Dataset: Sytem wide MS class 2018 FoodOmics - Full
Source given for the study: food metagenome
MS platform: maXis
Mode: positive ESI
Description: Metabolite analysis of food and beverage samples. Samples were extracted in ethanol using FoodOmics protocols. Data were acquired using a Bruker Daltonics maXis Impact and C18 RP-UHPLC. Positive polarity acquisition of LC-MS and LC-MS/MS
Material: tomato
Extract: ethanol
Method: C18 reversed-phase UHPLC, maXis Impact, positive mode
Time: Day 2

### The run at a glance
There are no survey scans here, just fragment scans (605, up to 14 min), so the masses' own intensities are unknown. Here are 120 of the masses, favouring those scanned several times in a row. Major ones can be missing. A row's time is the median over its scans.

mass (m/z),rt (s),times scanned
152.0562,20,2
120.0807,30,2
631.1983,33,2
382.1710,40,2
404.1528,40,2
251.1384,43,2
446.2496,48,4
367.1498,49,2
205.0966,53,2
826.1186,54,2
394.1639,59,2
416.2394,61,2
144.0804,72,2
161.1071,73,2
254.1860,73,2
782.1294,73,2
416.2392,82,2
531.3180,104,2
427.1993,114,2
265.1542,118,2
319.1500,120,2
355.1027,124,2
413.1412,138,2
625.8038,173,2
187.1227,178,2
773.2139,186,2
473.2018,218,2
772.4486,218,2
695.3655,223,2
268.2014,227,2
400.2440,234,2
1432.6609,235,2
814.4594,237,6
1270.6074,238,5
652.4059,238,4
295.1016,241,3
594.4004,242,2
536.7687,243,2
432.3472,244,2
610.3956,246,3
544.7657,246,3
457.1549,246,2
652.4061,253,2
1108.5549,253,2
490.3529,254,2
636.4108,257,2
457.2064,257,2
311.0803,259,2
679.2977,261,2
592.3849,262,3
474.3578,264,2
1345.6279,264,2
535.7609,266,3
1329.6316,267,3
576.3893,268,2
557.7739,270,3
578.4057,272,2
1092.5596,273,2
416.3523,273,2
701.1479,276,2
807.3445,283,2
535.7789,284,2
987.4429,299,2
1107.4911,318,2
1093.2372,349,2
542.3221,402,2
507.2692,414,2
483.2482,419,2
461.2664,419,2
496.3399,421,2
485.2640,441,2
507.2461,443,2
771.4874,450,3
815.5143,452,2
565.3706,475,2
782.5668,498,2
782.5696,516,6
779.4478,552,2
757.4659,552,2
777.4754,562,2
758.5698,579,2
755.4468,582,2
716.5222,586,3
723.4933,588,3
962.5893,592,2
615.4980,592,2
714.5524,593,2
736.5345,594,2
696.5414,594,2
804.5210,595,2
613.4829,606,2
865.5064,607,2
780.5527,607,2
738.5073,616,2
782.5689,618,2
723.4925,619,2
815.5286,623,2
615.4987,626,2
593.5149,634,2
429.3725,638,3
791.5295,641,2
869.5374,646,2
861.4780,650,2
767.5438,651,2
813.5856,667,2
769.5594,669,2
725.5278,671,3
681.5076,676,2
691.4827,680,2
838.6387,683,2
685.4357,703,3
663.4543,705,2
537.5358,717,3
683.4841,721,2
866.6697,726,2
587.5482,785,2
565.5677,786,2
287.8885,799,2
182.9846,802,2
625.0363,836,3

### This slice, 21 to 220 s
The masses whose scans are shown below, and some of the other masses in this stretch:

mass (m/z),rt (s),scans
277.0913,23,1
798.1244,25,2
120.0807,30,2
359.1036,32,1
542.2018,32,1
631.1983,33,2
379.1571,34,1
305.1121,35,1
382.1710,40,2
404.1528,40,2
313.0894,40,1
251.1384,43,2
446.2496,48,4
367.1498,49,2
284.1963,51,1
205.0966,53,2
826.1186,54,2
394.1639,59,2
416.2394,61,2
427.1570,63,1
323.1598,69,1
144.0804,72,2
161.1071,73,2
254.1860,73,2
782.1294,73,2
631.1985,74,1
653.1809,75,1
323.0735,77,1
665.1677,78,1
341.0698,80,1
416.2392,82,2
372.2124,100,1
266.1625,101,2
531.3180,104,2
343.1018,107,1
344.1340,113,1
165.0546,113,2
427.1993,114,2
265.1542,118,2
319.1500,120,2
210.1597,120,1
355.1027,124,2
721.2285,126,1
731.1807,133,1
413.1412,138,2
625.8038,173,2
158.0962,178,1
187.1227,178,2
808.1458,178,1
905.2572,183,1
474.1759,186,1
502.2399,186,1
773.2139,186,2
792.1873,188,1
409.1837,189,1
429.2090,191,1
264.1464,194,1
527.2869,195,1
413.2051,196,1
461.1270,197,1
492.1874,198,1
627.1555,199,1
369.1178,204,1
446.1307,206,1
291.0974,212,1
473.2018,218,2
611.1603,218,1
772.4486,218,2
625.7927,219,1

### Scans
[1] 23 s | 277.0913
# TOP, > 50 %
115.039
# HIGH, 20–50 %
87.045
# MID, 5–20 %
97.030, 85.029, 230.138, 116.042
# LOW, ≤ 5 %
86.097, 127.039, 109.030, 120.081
Precursor loses C6H10O5 to 115.039. Fragments with one fitting formula: 115.039 C5H7O3+, 85.029 C4H5O2+. Formula: undetermined. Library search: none.

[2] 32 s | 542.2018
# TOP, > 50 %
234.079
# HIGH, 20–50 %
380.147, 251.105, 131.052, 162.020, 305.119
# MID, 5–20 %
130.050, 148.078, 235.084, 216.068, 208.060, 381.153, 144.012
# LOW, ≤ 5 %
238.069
Likely formula C20H35N3O12S ([M+H]+, ion C20H36N3O12S+). Likely class: Carboxylic acids and derivatives.
Peak formulas, by exact mass:
  380.147 C14H26N3O7S+
  234.079 C9H16NO4S+
  216.068 C9H14NO3S+
  208.060 C10H10NO4+
  131.052 C6H11OS+
  130.050 C5H8NO3+

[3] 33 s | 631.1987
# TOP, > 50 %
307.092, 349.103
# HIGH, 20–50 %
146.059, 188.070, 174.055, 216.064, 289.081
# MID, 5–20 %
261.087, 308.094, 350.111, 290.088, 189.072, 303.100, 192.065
Likely formula C26H34N2O16 ([M+H]+, ion C26H35N2O16+).
Candidates for C26H34N2O16 [M+H]+, with the chance of each:
  10% O=C(O)CC(NC(=O)CC1C(=O)N(C2OC(CO)C(OC3OC(CO)C(O)C(O)C3O)C(O)C2O)c2ccccc21)C(=O)O
  3% O=C(O)CC(NC(=O)Cc1cn(C2OC(CO)C(O)C(O)C2OC2OC(CO)C(O)C(O)C2O)c2cccc(O)c12)C(=O)O (in silico)
  87% something else
Peak formulas, by exact mass:
  350.111 C16H18N2O7+•
  349.103 C16H17N2O7+
  307.092 C14H15N2O6+
  303.100 C20H15O3+
  290.088 C11H16NO8+
  289.081 C14H13N2O5+
  261.087 C13H13N2O4+
  216.064 C12H10NO3+
  192.065 C10H10NO3+
  188.070 C11H10NO2+
  174.055 C10H8NO2+
  146.059 C9H8NO+

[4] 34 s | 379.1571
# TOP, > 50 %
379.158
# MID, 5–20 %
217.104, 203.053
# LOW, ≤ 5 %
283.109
Likely formula C14H28O10 ([M+Na]+, ion C14H28NaO10+).
Candidates for C14H28O10 [M+Na]+, with the chance of each:
  14% CC(C)C(O)C(O)C(OC1OC(CO)C(O)C(O)C1O)C(O)CO
  12% CCC(O)C(O)C(OC1OC(CO)C(O)C(O)C1O)C(CO)OC
  5% CCCC(O)C(O)C(OC1OC(CO)C(O)C(O)C1O)C(O)CO
  69% something else
Peak formulas, by exact mass:
  379.158 precursor
  217.104 C8H18NaO5+
  203.053 C6H12NaO6+

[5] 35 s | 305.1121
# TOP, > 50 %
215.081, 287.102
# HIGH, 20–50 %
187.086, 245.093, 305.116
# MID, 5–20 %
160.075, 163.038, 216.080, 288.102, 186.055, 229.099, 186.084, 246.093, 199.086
The ion is C15H17N2O5+.
Peak formulas, by exact mass:
  287.102 C15H15N2O4+
  245.093 C13H13N2O3+
  215.081 C12H11N2O2+
  199.086 C12H11N2O+
  187.086 C11H11N2O+
  186.055 C11H8NO2+
  163.038 C9H7O3+
  160.075 C10H10NO+

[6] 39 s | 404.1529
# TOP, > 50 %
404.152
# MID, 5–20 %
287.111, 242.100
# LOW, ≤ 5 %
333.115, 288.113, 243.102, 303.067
Likely formula C15H27NO10 ([M+Na]+, ion C15H27NNaO10+).
Candidates for C15H27NO10 [M+Na]+, with the chance of each:
  19% CC(C)(COC1OC(CO)C(O)C(O)C1O)C(O)C(=O)NCCC(=O)O
  81% something else
Peak formulas, by exact mass:
  404.152 precursor
  333.115 C12H22NaO9+
  303.067 C10H16NaO9+
  242.100 C9H17NNaO5+

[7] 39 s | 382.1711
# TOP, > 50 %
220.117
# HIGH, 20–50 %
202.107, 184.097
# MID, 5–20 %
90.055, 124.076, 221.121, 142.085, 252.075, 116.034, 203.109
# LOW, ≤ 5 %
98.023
Elutes with scan 6, and together they fit one molecule, C15H27NO10, as [M+Na]+ there and [M+H]+ here. Tentatively CC(C)(COC1OC(CO)C(O)C(O)C1O)C(O)C(=O)NCCC(=O)O or a related isomer (C15H27NO10, [M+H]+). Likely class: Fatty Acyls.
Candidates for C15H27NO10 [M+H]+, with the chance of each:
  24% CC(C)(COC1OC(CO)C(O)C(O)C1O)C(O)C(=O)NCCC(=O)O
  76% something else
Peak formulas, by exact mass:
  220.117 C9H18NO5+
  202.107 C9H16NO4+
  184.097 C9H14NO3+
  142.085 C7H12NO2+
  124.076 C7H10NO+
  116.034 C4H6NO3+
  98.023 C4H4NO2+
  90.055 C3H8NO2+

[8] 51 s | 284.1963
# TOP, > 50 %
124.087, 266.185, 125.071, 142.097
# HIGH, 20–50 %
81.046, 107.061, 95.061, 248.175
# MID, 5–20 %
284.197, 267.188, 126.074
The ion is C14H26N3O3+.
Peak formulas, by exact mass:
  284.197 precursor
  266.185 C14H24N3O2+
  248.175 C14H22N3O+
  142.097 C6H12N3O+
  125.071 C6H9N2O+
  124.087 C6H10N3+
  107.061 C6H7N2+
  95.061 C5H7N2+
  81.046 C4H5N2+

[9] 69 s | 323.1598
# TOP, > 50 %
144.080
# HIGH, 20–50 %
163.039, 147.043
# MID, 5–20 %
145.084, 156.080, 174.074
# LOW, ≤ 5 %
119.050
Likely formula C16H22N2O5 ([M+H]+, ion C16H23N2O5+).
Candidates for C16H22N2O5 [M+H]+, with the chance of each:
  9% OCC1OC(O)C(NCCc2c[nH]c3ccccc23)C(O)C1O (in silico)
  3% O=CC(NCCc1c[nH]c2ccccc12)C(O)C(O)C(O)CO (in silico)
  3% OCC1OC(NCCc2c[nH]c3ccccc23)C(O)C(O)C1O (in silico)
  85% something else
Peak formulas, by exact mass:
  163.039 C9H7O3+
  156.080 C11H10N+
  147.043 C9H7O2+
  144.080 C10H10N+

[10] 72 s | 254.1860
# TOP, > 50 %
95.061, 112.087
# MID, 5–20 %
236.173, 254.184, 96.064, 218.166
Likely formula C13H23N3O2 ([M+H]+, ion C13H24N3O2+).
Candidates for C13H23N3O2 [M+H]+, with the chance of each:
  13% CCCCCC(O)CC(=O)NCCc1cnc[nH]1 (in silico)
  87% something else
Peak formulas, by exact mass:
  254.184 precursor
  112.087 C5H10N3+
  95.061 C5H7N2+

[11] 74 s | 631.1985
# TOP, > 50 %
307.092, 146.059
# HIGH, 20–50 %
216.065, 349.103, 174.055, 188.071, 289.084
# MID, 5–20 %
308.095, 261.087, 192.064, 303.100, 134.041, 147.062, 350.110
Likely formula C26H34N2O16 ([M+H]+, ion C26H35N2O16+).
Candidates for C26H34N2O16 [M+H]+, with the chance of each:
  10% O=C(O)CC(NC(=O)CC1C(=O)N(C2OC(CO)C(OC3OC(CO)C(O)C(O)C3O)C(O)C2O)c2ccccc21)C(=O)O
  3% O=C(O)CC(NC(=O)Cc1cn(C2OC(CO)C(O)C(O)C2OC2OC(CO)C(O)C(O)C2O)c2cccc(O)c12)C(=O)O (in silico)
  87% something else
Peak formulas, by exact mass:
  349.103 C16H17N2O7+
  307.092 C14H15N2O6+
  303.100 C20H15O3+
  289.084 C19H13O3+
  261.087 C13H13N2O4+
  216.065 C12H10NO3+
  188.071 C11H10NO2+
  174.055 C10H8NO2+
  146.059 C9H8NO+

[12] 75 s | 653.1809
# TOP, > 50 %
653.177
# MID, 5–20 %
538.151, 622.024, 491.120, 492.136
Elutes with scan 11, and the two masses fit one molecule, C26H34N2O16, as [M+H]+ there and [M+Na]+ here. The ion is then C26H34N2NaO16+.
Peak formulas, by exact mass:
  653.177 precursor
  492.136 C19H26NO14+
  491.120 C23H23O12+

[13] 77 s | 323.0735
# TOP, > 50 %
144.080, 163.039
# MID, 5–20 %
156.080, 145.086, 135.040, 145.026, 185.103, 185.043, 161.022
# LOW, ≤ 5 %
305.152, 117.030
Fragments with one fitting formula: 144.080 C10H10N+. Formula: undetermined. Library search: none.

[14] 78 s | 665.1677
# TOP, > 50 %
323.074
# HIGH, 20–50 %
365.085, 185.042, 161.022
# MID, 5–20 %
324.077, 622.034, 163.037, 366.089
Tentative composition C28H34NaO17+.
Peak formulas, by exact mass:
  185.042 C6H10NaO5+
  163.037 C7H8NaO3+

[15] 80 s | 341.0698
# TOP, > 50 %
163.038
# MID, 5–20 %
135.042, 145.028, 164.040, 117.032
Tentative formulas, best first: C16H13N4O3S+, score 0.62. Under C16H13N4O3S+: assigned product ions: 163.038 C9H7O3+, 145.028 C9H5O2+. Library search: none.

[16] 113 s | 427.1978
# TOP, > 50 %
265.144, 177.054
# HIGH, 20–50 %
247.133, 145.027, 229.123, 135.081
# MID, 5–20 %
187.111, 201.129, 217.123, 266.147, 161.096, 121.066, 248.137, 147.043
Precursor loses C6H10O5 to 265.144, C6H12O6 to 247.133. Fragments with one fitting formula: 135.081 C9H11O+. Formula: undetermined. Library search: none.

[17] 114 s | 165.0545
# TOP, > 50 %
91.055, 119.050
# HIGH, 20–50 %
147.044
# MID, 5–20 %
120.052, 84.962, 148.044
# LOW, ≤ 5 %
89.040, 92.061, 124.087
The ion is C9H9O3+. Likely class: Cinnamic acids and derivatives.
Peak formulas, by exact mass:
  147.044 C9H7O2+
  119.050 C8H7O+
  91.055 C7H7+

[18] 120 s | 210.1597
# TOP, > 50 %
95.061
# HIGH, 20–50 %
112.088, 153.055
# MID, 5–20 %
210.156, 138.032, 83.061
Likely formula C11H19N3O ([M+H]+, ion C11H20N3O+). Likely class: Fatty Acyls.
Peak formulas, by exact mass:
  95.061 C5H7N2+

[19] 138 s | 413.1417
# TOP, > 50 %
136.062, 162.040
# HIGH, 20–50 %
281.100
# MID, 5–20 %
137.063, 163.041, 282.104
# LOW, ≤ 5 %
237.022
Putatively N6-Threonylcarbamoyladenosine (C15H20N6O8, [M+H]+): CC(O)C(NC(=O)Nc1ncnc2c1ncn2C1OC(CO)C(O)C1O)C(=O)O.
Peak formulas, by exact mass:
  162.040 C6H4N5O+
  136.062 C5H6N5+ protonated adenine

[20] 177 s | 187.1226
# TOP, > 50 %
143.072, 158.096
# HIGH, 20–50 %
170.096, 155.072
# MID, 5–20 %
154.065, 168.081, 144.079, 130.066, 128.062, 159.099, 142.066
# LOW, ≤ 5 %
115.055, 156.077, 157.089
The ion is C12H15N2+.
Peak formulas, by exact mass:
  170.096 C12H12N+
  158.096 C11H12N+
  155.072 C11H9N+•
  143.072 C10H9N+•
  130.066 C9H8N+
  128.062 C10H8+•

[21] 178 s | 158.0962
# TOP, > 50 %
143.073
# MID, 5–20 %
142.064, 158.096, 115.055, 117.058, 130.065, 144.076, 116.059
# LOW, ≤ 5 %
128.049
The ion is C11H12N+. Possibly formed in the source.
Peak formulas, by exact mass:
  158.096 precursor
  143.073 C10H9N+•
  142.064 C10H8N+
  130.065 C9H8N+
  128.049 C9H6N+
  117.058 C8H7N+•

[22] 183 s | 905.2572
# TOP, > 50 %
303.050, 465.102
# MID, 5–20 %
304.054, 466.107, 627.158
Likely formula C38H48O25 ([M+H]+, ion C38H49O25+). Likely class: Flavonoids.
Peak formulas, by exact mass:
  465.102 C21H21O12+
  303.050 C15H11O7+

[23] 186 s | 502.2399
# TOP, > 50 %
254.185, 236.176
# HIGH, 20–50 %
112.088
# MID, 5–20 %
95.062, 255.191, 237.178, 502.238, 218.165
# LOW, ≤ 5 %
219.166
Tentative composition C22H36N3O10+.
Peak formulas, by exact mass:
  502.238 precursor
  254.185 C13H24N3O2+
  236.176 C13H22N3O+
  218.165 C13H20N3+
  112.088 C5H10N3+

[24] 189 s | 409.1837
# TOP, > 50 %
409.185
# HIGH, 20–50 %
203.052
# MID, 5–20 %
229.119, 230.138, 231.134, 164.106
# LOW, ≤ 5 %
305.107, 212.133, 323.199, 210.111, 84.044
Likely formula C19H30O8 ([M+Na]+, ion C19H30NaO8+). This scan alone may not settle the call.
Candidates for C19H30O8 [M+Na]+, with the chance of each:
  38% Citroside A, CC(=O)C=C=C1C(C)(C)CC(O)CC1(C)OC1OC(CO)C(O)C(O)C1O
  62% something else
Peak formulas, by exact mass:
  409.185 precursor
  231.134 C13H20NaO2+
  229.119 C13H18NaO2+
  203.052 C6H12NaO6+

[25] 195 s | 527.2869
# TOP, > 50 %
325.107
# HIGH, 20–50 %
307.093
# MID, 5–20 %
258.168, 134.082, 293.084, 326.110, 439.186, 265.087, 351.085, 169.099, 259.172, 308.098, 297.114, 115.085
Tentative composition C28H39N4O6+.
Candidates for C28H38N4O6 [M+H]+, with the chance of each:
  19% COc1cc(C2Oc3c(OC)cc(C=CC(=O)NCCCCN)cc3C2C(=O)NCCCCN)ccc1O (in silico)
  81% something else
Peak formulas, by exact mass:
  439.186 C24H27N2O6+
  325.107 C19H17O5+
  307.093 C14H15N2O6+
  265.087 C17H13O3+

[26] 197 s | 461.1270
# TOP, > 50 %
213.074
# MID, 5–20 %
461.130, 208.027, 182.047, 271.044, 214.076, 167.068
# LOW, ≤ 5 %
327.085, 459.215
Likely formula C17H26O13 ([M+Na]+, ion C17H26NaO13+).
Peak formulas, by exact mass:
  461.130 precursor
  271.044 C11H11O8+
  167.068 C7H12NaO3+

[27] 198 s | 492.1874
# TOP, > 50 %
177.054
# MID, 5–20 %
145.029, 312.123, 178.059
Likely formula C24H29NO10 ([M+H]+, ion C24H30NO10+).
Peak formulas, by exact mass:
  312.123 C18H18NO4+
  177.054 C10H9O3+
  145.029 C9H5O2+

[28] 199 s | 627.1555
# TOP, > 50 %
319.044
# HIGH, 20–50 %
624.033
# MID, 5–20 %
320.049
The ion is C27H31O17+. Likely class: Flavonoids.
Peak formulas, by exact mass:
  319.044 C15H11O8+

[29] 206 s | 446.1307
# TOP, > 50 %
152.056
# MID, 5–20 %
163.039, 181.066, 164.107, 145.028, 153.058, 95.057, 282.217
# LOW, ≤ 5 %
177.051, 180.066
Likely formula C19H19N5O8 ([M+H]+, ion C19H20N5O8+).
Candidates for C19H19N5O8 [M+H]+, with the chance of each:
  21% O=C(C=Cc1ccc(O)c(O)c1)Nc1nc2c(ncn2C2OC(CO)C(O)C2O)c(=O)[nH]1 (in silico)
  79% something else
Peak formulas, by exact mass:
  177.051 C5H9N2O5+
  164.107 C10H14NO+
  163.039 C9H7O3+
  145.028 C9H5O2+

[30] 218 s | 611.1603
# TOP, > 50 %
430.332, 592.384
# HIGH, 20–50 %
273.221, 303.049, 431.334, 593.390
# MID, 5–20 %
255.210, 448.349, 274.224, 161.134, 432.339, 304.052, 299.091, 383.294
Tentative composition C27H31O16+. Much of the strong signal is not assigned to this ion.

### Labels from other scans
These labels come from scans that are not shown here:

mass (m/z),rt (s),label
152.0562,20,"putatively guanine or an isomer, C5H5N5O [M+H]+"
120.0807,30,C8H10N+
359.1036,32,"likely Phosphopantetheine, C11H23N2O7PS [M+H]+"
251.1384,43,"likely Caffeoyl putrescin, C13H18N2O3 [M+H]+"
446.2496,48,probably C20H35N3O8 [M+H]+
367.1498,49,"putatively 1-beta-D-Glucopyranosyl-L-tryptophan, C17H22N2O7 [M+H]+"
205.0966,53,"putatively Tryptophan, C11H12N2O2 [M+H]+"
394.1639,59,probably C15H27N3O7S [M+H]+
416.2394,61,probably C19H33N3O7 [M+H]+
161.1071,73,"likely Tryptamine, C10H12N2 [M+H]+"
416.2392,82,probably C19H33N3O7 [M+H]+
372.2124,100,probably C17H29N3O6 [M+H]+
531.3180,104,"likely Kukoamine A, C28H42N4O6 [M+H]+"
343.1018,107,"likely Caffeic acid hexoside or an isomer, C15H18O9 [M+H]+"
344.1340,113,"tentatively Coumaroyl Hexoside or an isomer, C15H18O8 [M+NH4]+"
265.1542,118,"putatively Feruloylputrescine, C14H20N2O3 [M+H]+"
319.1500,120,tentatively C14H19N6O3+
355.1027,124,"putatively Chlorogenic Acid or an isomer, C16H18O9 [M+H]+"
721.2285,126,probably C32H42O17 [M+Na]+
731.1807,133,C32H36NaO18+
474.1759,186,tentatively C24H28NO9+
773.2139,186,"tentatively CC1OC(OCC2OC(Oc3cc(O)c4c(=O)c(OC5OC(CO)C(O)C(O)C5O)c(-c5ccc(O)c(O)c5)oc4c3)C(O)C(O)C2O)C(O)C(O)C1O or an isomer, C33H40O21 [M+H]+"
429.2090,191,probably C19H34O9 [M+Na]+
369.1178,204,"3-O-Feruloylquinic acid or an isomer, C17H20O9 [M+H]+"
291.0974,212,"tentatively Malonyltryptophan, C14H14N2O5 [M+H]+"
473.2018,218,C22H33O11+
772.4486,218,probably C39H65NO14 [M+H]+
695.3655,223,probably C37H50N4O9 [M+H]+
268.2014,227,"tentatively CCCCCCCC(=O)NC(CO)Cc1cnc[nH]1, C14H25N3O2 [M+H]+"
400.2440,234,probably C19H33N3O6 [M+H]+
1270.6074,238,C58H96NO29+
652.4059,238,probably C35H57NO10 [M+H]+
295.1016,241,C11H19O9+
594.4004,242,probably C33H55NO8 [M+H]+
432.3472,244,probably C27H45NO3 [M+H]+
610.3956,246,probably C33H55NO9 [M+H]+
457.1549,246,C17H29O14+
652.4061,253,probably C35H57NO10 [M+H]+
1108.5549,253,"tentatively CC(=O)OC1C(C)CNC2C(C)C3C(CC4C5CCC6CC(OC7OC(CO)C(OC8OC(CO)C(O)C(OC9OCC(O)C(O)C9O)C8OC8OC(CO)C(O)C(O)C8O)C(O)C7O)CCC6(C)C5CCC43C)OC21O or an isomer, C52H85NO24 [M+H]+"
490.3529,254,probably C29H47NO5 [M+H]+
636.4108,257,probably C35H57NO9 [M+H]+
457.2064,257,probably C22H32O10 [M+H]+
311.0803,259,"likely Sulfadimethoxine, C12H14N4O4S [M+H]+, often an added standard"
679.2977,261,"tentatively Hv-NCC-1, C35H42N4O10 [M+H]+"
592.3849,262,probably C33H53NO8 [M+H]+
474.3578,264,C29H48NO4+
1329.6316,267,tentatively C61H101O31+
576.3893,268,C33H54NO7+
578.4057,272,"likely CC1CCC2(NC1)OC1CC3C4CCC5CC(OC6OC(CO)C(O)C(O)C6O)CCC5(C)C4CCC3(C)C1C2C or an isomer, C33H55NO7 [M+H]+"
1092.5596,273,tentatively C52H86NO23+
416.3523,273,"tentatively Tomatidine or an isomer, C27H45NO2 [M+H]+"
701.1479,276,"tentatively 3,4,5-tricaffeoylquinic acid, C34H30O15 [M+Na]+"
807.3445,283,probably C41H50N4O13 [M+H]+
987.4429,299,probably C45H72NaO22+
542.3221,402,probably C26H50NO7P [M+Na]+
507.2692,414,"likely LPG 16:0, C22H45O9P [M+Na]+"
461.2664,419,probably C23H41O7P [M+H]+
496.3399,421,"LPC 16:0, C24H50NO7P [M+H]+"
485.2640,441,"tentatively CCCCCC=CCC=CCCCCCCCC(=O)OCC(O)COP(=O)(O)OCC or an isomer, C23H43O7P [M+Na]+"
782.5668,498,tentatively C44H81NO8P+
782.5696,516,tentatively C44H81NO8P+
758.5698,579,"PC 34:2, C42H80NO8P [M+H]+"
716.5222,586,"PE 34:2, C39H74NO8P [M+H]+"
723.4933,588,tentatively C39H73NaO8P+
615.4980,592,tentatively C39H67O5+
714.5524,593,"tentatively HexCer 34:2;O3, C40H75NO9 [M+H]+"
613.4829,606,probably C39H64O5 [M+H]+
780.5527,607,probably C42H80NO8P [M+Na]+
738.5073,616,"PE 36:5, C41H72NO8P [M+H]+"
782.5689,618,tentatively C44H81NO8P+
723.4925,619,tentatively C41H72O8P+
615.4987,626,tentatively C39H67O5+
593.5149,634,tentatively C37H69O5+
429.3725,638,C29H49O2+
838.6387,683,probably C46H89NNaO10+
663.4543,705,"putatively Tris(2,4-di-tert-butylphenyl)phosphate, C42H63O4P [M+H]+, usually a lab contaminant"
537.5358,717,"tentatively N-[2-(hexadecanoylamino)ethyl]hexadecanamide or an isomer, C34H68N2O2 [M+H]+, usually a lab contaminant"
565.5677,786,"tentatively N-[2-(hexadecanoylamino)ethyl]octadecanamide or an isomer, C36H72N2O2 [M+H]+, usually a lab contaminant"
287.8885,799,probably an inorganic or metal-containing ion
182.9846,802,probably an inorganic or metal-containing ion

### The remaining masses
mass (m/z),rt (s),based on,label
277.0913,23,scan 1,not assigned
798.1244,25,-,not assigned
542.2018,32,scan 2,probably C20H35N3O12S [M+H]+
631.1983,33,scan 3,probably C26H34N2O16 [M+H]+
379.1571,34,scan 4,probably C14H28O10 [M+Na]+
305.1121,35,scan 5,C15H17N2O5+
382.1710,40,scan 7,"tentatively CC(C)(COC1OC(CO)C(O)C(O)C1O)C(O)C(=O)NCCC(=O)O or an isomer, C15H27NO10 [M+H]+"
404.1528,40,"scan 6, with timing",probably [M+Na]+ of the molecule that gives 382.1710 (C15H27NO10)
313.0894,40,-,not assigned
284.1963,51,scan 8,C14H26N3O3+
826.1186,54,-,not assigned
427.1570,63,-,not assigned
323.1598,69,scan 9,probably C16H22N2O5 [M+H]+
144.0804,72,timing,probably [M+H-NH3]+ of the molecule that gives 161.1071 (likely Tryptamine)
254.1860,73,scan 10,probably C13H23N3O2 [M+H]+
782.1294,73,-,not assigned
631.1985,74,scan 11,probably C26H34N2O16 [M+H]+
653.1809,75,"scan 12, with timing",probably [M+Na]+ of the molecule that gives 631.1985 (C26H34N2O16)
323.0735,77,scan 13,not assigned
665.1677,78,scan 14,tentatively C28H34NaO17+
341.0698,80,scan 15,not assigned
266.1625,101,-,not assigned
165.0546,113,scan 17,C9H9O3+
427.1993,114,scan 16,not assigned
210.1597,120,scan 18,probably C11H19N3O [M+H]+
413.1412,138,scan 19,"putatively N6-Threonylcarbamoyladenosine, C15H20N6O8 [M+H]+"
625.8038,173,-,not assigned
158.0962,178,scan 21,C11H12N+
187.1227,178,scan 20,C12H15N2+
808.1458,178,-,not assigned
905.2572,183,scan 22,probably C38H48O25 [M+H]+
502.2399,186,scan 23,tentatively C22H36N3O10+
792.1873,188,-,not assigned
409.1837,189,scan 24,probably C19H30O8 [M+Na]+
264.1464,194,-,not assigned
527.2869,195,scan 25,tentatively C28H39N4O6+
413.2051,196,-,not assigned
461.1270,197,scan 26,probably C17H26O13 [M+Na]+
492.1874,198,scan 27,probably C24H29NO10 [M+H]+
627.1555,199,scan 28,C27H31O17+
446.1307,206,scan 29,probably C19H19N5O8 [M+H]+
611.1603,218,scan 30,tentatively C27H31O16+ (the spectrum may be mixed)
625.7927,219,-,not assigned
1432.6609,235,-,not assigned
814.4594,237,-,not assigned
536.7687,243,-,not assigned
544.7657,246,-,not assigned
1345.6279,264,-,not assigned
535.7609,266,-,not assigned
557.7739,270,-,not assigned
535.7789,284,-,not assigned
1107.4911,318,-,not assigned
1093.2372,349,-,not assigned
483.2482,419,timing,probably [M+Na]+ of the molecule that gives 461.2664 (C23H41O7P)
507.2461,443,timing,probably [M+2Na-H]+ of the molecule that gives 485.2640 (tentatively CCCCCC=CCC=CCCCCCCCC(=O)OCC(O)COP(=O)(O)OCC or an isomer)
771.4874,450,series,"likely an ethoxylated polymer, in a series 44.026 Da apart in neutral mass"
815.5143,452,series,"likely an ethoxylated polymer, in a series 44.026 Da apart in neutral mass"
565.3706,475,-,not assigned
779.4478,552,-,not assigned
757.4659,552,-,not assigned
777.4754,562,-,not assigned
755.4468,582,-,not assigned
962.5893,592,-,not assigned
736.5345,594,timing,probably [M+Na]+ of the molecule that gives 714.5524 (tentatively HexCer 34:2;O3)
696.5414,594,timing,probably [M+H-H2O]+ of the molecule that gives 714.5524 (tentatively HexCer 34:2;O3)
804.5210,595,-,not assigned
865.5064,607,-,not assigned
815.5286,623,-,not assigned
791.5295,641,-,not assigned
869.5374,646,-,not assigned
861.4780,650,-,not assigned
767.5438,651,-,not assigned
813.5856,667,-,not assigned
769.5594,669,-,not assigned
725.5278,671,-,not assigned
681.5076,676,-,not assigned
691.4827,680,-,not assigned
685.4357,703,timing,"probably [M+Na]+ of the molecule that gives 663.4543 (putatively Tris(2,4-di-tert-butylphenyl)phosphate), usually a lab contaminant"
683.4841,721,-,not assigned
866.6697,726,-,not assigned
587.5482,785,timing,"probably [M+Na]+ of the molecule that gives 565.5677 (tentatively N-[2-(hexadecanoylamino)ethyl]octadecanamide or an isomer), usually a lab contaminant"
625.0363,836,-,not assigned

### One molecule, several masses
- At 40 s, 2 masses probably come from one molecule, tentatively CC(C)(COC1OC(CO)C(O)C(O)C1O)C(O)C(=O)NCCC(=O)O or an isomer (C15H27NO10): 382.1710 [M+H]+ and 404.1528 [M+Na]+.
- At 73 s, 2 masses probably come from one molecule, likely Tryptamine (C10H12N2): 161.1071 [M+H]+ and 144.0804 [M+H-NH3]+.
- At 74 s, 2 masses probably come from one molecule, C26H34N2O16: 631.1985 [M+H]+ and 653.1809 [M+Na]+.
- At 419 s, 2 masses probably come from one molecule, C23H41O7P: 461.2664 [M+H]+ and 483.2482 [M+Na]+.
- At 441 s, 2 masses probably come from one molecule, tentatively CCCCCC=CCC=CCCCCCCCC(=O)OCC(O)COP(=O)(O)OCC or an isomer (C23H43O7P): 485.2640 [M+Na]+ and 507.2461 [M+2Na-H]+.
- At 593 s, 3 masses probably come from one molecule, tentatively HexCer 34:2;O3 (C40H75NO9): 714.5524 [M+H]+, 736.5345 [M+Na]+ and 696.5414 [M+H-H2O]+.
- At 705 s, 2 masses probably come from one molecule, putatively Tris(2,4-di-tert-butylphenyl)phosphate (C42H63O4P), usually a lab contaminant: 663.4543 [M+H]+ and 685.4357 [M+Na]+.
- At 786 s, 2 masses probably come from one molecule, tentatively N-[2-(hexadecanoylamino)ethyl]octadecanamide or an isomer (C36H72N2O2), usually a lab contaminant: 565.5677 [M+H]+ and 587.5482 [M+Na]+.